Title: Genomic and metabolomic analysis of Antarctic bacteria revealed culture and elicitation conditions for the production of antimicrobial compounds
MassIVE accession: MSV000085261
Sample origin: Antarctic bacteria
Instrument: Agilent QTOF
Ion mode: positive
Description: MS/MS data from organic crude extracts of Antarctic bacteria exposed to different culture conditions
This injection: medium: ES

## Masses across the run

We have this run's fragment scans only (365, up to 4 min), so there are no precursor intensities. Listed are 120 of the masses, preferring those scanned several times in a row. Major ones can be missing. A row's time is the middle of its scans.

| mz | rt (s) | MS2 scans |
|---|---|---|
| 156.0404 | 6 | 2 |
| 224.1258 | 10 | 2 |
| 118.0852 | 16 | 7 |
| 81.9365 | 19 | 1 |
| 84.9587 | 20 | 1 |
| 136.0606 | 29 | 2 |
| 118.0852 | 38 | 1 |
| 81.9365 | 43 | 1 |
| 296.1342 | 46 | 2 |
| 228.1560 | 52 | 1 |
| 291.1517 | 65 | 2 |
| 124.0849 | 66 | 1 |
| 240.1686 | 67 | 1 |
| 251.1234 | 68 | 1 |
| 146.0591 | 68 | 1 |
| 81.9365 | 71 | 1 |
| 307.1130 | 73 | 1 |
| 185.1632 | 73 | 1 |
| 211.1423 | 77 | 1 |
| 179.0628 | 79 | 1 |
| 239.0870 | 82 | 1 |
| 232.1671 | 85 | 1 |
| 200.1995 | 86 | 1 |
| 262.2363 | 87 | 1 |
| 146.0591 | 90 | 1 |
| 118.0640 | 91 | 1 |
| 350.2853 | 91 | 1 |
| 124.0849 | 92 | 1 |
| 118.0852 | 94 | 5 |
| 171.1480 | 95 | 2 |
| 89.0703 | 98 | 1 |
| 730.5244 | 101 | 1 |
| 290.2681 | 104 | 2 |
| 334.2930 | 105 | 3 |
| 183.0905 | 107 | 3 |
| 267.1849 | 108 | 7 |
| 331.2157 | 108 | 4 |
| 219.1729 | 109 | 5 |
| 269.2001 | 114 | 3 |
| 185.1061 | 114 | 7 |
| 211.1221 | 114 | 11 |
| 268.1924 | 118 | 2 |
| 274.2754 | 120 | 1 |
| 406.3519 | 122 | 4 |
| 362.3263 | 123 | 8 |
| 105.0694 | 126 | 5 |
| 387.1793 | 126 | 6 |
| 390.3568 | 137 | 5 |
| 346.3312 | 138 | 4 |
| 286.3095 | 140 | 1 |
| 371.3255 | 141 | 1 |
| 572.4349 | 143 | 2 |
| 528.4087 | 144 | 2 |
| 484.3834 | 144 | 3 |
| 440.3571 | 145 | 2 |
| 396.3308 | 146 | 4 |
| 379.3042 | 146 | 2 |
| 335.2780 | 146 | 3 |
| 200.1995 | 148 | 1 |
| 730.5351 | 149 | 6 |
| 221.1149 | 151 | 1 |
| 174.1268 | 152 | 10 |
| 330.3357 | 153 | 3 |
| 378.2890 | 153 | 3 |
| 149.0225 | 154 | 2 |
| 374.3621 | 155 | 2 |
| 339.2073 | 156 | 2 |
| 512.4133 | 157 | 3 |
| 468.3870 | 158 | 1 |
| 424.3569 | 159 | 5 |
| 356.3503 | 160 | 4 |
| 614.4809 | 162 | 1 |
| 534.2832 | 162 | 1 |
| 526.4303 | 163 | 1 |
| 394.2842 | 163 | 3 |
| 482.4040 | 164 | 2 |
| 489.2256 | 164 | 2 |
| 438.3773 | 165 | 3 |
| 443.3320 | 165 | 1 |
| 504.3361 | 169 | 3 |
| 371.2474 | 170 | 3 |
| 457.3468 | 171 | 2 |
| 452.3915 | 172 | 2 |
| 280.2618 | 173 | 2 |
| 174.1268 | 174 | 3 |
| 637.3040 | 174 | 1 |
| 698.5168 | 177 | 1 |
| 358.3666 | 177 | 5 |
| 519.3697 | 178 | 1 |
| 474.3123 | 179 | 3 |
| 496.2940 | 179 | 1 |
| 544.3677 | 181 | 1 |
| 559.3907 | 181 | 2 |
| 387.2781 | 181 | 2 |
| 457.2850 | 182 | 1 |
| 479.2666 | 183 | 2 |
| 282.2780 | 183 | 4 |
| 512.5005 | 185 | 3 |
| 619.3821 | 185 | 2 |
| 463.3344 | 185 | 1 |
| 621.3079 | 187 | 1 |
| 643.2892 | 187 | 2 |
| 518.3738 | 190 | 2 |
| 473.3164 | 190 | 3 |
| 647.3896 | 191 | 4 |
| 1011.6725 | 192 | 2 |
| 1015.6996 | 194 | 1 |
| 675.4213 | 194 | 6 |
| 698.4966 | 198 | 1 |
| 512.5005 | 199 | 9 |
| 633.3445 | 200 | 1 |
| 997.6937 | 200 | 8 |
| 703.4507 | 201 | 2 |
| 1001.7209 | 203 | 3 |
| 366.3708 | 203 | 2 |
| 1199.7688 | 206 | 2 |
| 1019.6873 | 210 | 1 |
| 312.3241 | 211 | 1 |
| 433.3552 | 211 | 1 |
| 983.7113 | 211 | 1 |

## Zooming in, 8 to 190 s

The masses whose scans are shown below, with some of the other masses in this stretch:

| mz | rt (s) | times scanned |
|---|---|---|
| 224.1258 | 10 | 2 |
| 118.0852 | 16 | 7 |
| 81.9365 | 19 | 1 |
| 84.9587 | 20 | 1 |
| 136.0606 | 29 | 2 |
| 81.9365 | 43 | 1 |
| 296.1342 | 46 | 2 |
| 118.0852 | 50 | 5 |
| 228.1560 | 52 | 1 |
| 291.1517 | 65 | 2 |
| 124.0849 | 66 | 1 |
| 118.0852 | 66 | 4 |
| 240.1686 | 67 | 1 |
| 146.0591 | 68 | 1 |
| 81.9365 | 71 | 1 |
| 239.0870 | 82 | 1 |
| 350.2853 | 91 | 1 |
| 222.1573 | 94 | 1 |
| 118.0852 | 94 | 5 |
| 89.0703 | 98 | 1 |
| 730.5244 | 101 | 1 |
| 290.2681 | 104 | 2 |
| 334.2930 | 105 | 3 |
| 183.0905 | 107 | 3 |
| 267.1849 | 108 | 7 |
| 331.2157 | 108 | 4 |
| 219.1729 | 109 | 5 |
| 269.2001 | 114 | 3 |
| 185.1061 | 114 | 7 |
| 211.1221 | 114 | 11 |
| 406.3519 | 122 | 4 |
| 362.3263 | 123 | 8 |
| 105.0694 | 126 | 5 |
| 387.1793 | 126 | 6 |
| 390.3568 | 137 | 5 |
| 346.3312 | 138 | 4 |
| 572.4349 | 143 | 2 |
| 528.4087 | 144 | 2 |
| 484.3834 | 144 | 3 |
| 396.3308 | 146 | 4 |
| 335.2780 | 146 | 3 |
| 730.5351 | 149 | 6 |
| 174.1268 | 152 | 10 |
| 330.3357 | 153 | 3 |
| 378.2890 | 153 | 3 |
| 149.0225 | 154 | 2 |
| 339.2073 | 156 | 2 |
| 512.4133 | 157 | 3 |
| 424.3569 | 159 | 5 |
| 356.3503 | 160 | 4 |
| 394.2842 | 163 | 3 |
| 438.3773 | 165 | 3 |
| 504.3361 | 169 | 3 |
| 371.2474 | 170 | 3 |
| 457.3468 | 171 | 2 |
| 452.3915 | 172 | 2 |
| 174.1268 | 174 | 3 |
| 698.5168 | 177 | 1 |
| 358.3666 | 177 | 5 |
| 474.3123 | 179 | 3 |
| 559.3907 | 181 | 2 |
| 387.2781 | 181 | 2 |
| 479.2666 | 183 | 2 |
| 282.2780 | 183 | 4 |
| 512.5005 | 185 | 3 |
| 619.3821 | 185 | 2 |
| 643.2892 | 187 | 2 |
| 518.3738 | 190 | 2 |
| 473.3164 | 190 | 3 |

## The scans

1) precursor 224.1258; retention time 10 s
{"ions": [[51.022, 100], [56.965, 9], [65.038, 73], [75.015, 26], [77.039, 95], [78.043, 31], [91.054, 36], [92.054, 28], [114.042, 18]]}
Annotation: Ion formula C12H18NO3+; adduct and structure open. A better scan would help confirm this.
Fragment ions:
91.054 = C7H7+
77.039 = C6H5+
65.038 = C5H5+
51.022 = C4H3+

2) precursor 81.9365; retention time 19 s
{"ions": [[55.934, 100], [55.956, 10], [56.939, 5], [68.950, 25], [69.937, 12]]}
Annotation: Reads as inorganic or metal-containing ion.

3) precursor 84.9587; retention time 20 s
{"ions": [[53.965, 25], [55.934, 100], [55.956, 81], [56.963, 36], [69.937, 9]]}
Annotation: Reads as inorganic or metal-containing ion.

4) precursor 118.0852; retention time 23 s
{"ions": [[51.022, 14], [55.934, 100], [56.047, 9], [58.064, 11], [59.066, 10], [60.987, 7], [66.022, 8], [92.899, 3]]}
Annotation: Ion formula C5H12NO2+; adduct and structure open. A better scan would help confirm this. Much of the strong signal is not assigned to this ion.

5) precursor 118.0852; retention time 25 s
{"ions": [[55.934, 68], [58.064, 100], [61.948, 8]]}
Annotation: Ion formula C5H12NO2+; adduct and structure open.
Fragment ions:
58.064 = C3H8N+ loss of C2H4O2

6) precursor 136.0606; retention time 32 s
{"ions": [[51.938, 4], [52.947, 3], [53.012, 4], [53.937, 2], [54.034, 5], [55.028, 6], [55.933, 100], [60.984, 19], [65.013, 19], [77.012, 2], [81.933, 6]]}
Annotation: Best ion formula, uncertain: C5H6N5+. Much of the strong signal is not assigned to this ion.

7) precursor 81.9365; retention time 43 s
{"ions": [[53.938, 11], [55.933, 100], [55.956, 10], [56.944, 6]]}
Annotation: Reads as inorganic or metal-containing ion.

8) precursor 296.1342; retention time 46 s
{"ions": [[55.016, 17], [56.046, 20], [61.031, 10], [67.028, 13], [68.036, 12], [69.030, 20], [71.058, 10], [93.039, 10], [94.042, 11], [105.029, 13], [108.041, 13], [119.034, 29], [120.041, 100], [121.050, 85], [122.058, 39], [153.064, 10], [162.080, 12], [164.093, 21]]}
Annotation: [M+H]+ of C12H17N5O4, probably N6,N6-Dimethyladenosine, CN(C)c1ncnc2c1ncn2C1OC(CO)C(O)C1O. A better scan would help confirm this.
Fragment ions:
164.093 = C7H10N5+
105.029 = C2H5N2O3+
67.028 = C3H3N2+
Candidates for C12H17N5O4 [M+H]+, with the chance of each:
72% N6,N6-Dimethyladenosine, CN(C)c1ncnc2c1ncn2C1OC(CO)C(O)C1O
4% CN(C)c1ncnc2c1cnn2C1OC(CO)C(O)C1O
24% other

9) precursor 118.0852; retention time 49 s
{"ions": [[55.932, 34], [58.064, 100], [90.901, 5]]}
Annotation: Ion formula C5H12NO2+; adduct and structure open. Class: Carboxylic acids and derivatives.
Fragment ions:
58.064 = C3H8N+ loss of C2H4O2

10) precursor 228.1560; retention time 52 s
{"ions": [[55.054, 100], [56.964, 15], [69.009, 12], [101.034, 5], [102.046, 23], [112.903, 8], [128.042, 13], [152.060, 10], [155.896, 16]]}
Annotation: No formula scored well. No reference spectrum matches.

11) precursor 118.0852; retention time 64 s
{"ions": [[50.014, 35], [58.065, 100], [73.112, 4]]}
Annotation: Best ion formula, uncertain: C5H12NO2+.
Fragment ions:
58.065 = C3H8N+ loss of C2H4O2

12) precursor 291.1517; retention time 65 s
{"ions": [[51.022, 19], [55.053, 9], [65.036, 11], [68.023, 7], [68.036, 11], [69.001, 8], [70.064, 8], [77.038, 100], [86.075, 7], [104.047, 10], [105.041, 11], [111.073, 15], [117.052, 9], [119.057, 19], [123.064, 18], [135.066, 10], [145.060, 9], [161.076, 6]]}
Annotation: Fragments with one fitting formula: 70.064 C4H8N+, 55.053 C4H7+. No formula scored well. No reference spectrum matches.

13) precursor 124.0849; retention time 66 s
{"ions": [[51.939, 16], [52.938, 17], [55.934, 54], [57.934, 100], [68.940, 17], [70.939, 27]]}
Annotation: Reads as inorganic or metal-containing ion.

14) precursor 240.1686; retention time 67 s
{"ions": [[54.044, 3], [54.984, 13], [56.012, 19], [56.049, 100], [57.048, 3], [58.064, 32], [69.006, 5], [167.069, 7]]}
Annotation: Best ion formula, uncertain: C12H22N3O2+. A better scan would help confirm this.
Fragment ions:
58.064 = C3H8N+
56.049 = C3H6N+
56.012 = C2H2NO+

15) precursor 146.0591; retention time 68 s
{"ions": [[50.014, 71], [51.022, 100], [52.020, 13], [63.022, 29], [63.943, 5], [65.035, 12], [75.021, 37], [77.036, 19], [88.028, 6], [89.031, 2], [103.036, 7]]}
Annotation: Ion formula C9H8NO+; adduct and structure open. A better scan would help confirm this.
Fragment ions:
63.022 = C5H3+ loss of C4H5NO
51.022 = C4H3+ loss of C5H5NO

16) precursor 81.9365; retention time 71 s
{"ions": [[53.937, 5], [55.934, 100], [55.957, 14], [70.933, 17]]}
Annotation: Reads as inorganic or metal-containing ion.

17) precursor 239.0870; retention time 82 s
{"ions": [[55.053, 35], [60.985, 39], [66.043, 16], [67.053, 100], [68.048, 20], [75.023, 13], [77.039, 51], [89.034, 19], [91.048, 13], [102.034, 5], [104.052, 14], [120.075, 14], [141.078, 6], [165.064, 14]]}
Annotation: Fragments with one fitting formula: 102.034 C7H4N+, 77.039 C6H5+, 55.053 C4H7+. Candidate ion formulas, none certain: C8H19N2O2S2+ 0.47. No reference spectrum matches.

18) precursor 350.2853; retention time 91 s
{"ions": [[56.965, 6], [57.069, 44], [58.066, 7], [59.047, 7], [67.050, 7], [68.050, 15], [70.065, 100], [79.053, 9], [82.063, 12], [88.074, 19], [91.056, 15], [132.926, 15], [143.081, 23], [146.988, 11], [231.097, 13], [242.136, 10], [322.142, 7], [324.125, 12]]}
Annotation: Fragments with one fitting formula: 88.074 C4H10NO+, 70.065 C4H8N+, 68.050 C4H6N+, 58.066 C3H8N+, 57.069 C4H9+. Often a marker: 70.065 (proline immonium); isomers are possible. Candidate ion formulas, none certain: C18H40NO5+ 0.12. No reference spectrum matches.

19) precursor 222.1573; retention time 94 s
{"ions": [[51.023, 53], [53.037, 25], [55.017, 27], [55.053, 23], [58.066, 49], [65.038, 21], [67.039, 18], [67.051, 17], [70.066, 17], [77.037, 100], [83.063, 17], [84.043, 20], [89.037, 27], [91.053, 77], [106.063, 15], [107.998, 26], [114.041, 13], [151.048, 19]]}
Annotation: Fragments with one fitting formula: 70.066 C4H8N+, 58.066 C3H8N+, 55.053 C4H7+, 55.017 C3H3O+. Often a marker: 70.066 (proline immonium); isomers are possible. No formula scored well. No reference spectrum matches.

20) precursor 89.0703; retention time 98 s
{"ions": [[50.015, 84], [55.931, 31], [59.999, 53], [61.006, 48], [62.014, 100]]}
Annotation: Best ion formula, uncertain: C3H9N2O+. Much of the strong signal is not assigned to this ion.

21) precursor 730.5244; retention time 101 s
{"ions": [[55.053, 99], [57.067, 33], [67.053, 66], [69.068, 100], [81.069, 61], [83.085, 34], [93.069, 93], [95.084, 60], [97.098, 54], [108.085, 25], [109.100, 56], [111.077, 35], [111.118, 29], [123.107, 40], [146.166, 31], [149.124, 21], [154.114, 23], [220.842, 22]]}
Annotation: Best ion formula, uncertain: C43H72NO8+.
Fragment ions:
109.100 = C8H13+
95.084 = C7H11+
93.069 = C7H9+
83.085 = C6H11+
81.069 = C6H9+
69.068 = C5H9+
67.053 = C5H7+
55.053 = C4H7+

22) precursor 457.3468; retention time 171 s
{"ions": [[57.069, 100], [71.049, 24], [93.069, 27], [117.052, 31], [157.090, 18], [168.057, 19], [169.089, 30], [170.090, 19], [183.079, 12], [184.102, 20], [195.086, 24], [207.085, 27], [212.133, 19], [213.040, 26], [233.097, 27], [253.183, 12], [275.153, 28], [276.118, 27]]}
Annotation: Fragments with one fitting formula: 57.069 C4H9+. No formula scored well. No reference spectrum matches.

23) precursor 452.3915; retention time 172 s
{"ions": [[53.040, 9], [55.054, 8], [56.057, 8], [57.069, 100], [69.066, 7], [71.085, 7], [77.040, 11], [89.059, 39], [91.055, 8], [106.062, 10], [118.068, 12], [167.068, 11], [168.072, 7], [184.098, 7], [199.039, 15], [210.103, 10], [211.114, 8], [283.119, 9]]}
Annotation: Fragments with one fitting formula: 89.059 C4H9O2+, 71.085 C5H11+, 57.069 C4H9+, 55.054 C4H7+. Often a marker: 89.059 (polyethylene glycol unit); isomers are possible. No formula scored well. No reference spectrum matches.

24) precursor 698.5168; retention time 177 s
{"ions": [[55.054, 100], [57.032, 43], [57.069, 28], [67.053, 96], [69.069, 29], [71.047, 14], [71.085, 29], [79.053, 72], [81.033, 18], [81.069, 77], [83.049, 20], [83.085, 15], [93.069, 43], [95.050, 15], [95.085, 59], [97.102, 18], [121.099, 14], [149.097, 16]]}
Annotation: Best ion formula, uncertain: C39H72NO9+.
Fragment ions:
149.097 = C10H13O+
97.102 = C7H13+
95.085 = C7H11+
95.050 = C6H7O+
93.069 = C7H9+
83.085 = C6H11+
83.049 = C5H7O+
81.069 = C6H9+
81.033 = C5H5O+
79.053 = C6H7+
71.085 = C5H11+
69.069 = C5H9+
67.053 = C5H7+
57.069 = C4H9+
57.032 = C3H5O+
55.054 = C4H7+

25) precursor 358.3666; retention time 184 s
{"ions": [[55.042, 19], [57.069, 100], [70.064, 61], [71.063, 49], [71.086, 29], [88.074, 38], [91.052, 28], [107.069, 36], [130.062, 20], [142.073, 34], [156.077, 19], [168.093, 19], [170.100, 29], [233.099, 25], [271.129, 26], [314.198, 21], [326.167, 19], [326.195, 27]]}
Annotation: Best ion formula, uncertain: C22H48NO2+. Much of the strong signal is not assigned to this ion.

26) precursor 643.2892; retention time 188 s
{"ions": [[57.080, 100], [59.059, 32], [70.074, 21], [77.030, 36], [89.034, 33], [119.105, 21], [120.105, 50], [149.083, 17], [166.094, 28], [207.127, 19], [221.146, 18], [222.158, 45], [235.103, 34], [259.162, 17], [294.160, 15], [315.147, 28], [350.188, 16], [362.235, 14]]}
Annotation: Fragments with one fitting formula: 119.105 C6H15O2+, 59.059 C2H7N2+. No formula scored well. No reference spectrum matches.

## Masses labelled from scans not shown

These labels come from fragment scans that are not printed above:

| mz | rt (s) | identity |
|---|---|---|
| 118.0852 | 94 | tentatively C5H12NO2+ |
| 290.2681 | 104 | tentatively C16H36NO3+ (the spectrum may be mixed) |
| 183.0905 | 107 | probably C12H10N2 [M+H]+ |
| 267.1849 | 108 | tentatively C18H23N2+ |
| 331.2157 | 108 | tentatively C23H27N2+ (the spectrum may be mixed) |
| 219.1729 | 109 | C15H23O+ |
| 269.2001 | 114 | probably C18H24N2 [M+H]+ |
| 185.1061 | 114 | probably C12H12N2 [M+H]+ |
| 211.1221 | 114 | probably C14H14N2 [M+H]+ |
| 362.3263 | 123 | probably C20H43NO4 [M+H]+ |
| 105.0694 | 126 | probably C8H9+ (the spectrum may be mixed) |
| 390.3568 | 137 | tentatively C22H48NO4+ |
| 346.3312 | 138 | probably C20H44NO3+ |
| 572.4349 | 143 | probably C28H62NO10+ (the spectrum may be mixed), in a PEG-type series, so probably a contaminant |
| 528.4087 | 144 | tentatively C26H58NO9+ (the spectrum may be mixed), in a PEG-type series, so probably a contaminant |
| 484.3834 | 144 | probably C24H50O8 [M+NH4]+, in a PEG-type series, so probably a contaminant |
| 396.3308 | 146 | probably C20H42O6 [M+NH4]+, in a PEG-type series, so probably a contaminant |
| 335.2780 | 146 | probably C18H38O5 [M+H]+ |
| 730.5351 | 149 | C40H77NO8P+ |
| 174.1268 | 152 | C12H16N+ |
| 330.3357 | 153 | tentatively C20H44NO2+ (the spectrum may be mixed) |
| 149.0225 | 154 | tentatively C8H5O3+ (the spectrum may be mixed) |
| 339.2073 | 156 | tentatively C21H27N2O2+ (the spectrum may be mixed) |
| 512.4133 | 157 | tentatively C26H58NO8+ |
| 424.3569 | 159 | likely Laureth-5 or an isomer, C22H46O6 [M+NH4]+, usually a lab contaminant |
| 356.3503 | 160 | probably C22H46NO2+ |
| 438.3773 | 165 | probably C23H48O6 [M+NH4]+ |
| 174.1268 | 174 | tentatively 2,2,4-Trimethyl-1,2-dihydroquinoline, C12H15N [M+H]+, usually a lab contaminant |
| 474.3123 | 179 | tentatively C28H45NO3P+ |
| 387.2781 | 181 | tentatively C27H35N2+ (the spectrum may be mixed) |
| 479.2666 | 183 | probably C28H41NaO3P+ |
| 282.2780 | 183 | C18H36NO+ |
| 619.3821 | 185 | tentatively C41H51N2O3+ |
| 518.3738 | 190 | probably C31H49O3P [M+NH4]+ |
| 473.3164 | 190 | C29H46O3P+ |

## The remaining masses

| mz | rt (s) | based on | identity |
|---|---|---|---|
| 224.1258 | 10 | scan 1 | probably C12H18NO3+ |
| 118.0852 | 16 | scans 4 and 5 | probably C5H12NO2+ (the spectrum may be mixed) |
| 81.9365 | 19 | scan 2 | probably an inorganic or metal-containing ion |
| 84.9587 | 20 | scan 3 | probably an inorganic or metal-containing ion |
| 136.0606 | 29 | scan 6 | tentatively C5H6N5+ (the spectrum may be mixed) |
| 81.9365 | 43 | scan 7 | probably an inorganic or metal-containing ion |
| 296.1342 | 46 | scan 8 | likely N6,N6-Dimethyladenosine, C12H17N5O4 [M+H]+ |
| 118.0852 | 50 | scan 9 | C5H12NO2+ |
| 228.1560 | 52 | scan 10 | unlabelled |
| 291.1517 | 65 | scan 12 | unlabelled |
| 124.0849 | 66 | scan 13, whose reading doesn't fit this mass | unlabelled |
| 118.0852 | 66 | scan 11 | tentatively C5H12NO2+ |
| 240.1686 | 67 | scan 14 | tentatively C12H22N3O2+ |
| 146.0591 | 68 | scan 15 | probably C9H8NO+ |
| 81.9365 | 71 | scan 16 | probably an inorganic or metal-containing ion |
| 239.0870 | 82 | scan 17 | unlabelled |
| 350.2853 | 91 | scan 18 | unlabelled |
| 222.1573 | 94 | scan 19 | unlabelled |
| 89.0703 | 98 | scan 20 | tentatively C3H9N2O+ (the spectrum may be mixed) |
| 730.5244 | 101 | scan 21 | tentatively C43H72NO8+ |
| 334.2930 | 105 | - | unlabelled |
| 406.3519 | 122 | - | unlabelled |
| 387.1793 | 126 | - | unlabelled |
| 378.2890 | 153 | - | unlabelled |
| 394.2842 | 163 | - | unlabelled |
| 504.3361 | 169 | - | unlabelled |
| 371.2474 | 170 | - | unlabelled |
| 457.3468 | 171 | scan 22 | unlabelled |
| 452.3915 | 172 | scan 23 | unlabelled |
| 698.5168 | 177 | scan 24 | tentatively C39H72NO9+ |
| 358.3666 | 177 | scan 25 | tentatively C22H48NO2+ (the spectrum may be mixed) |
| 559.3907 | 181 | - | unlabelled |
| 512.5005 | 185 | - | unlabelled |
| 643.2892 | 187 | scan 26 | unlabelled |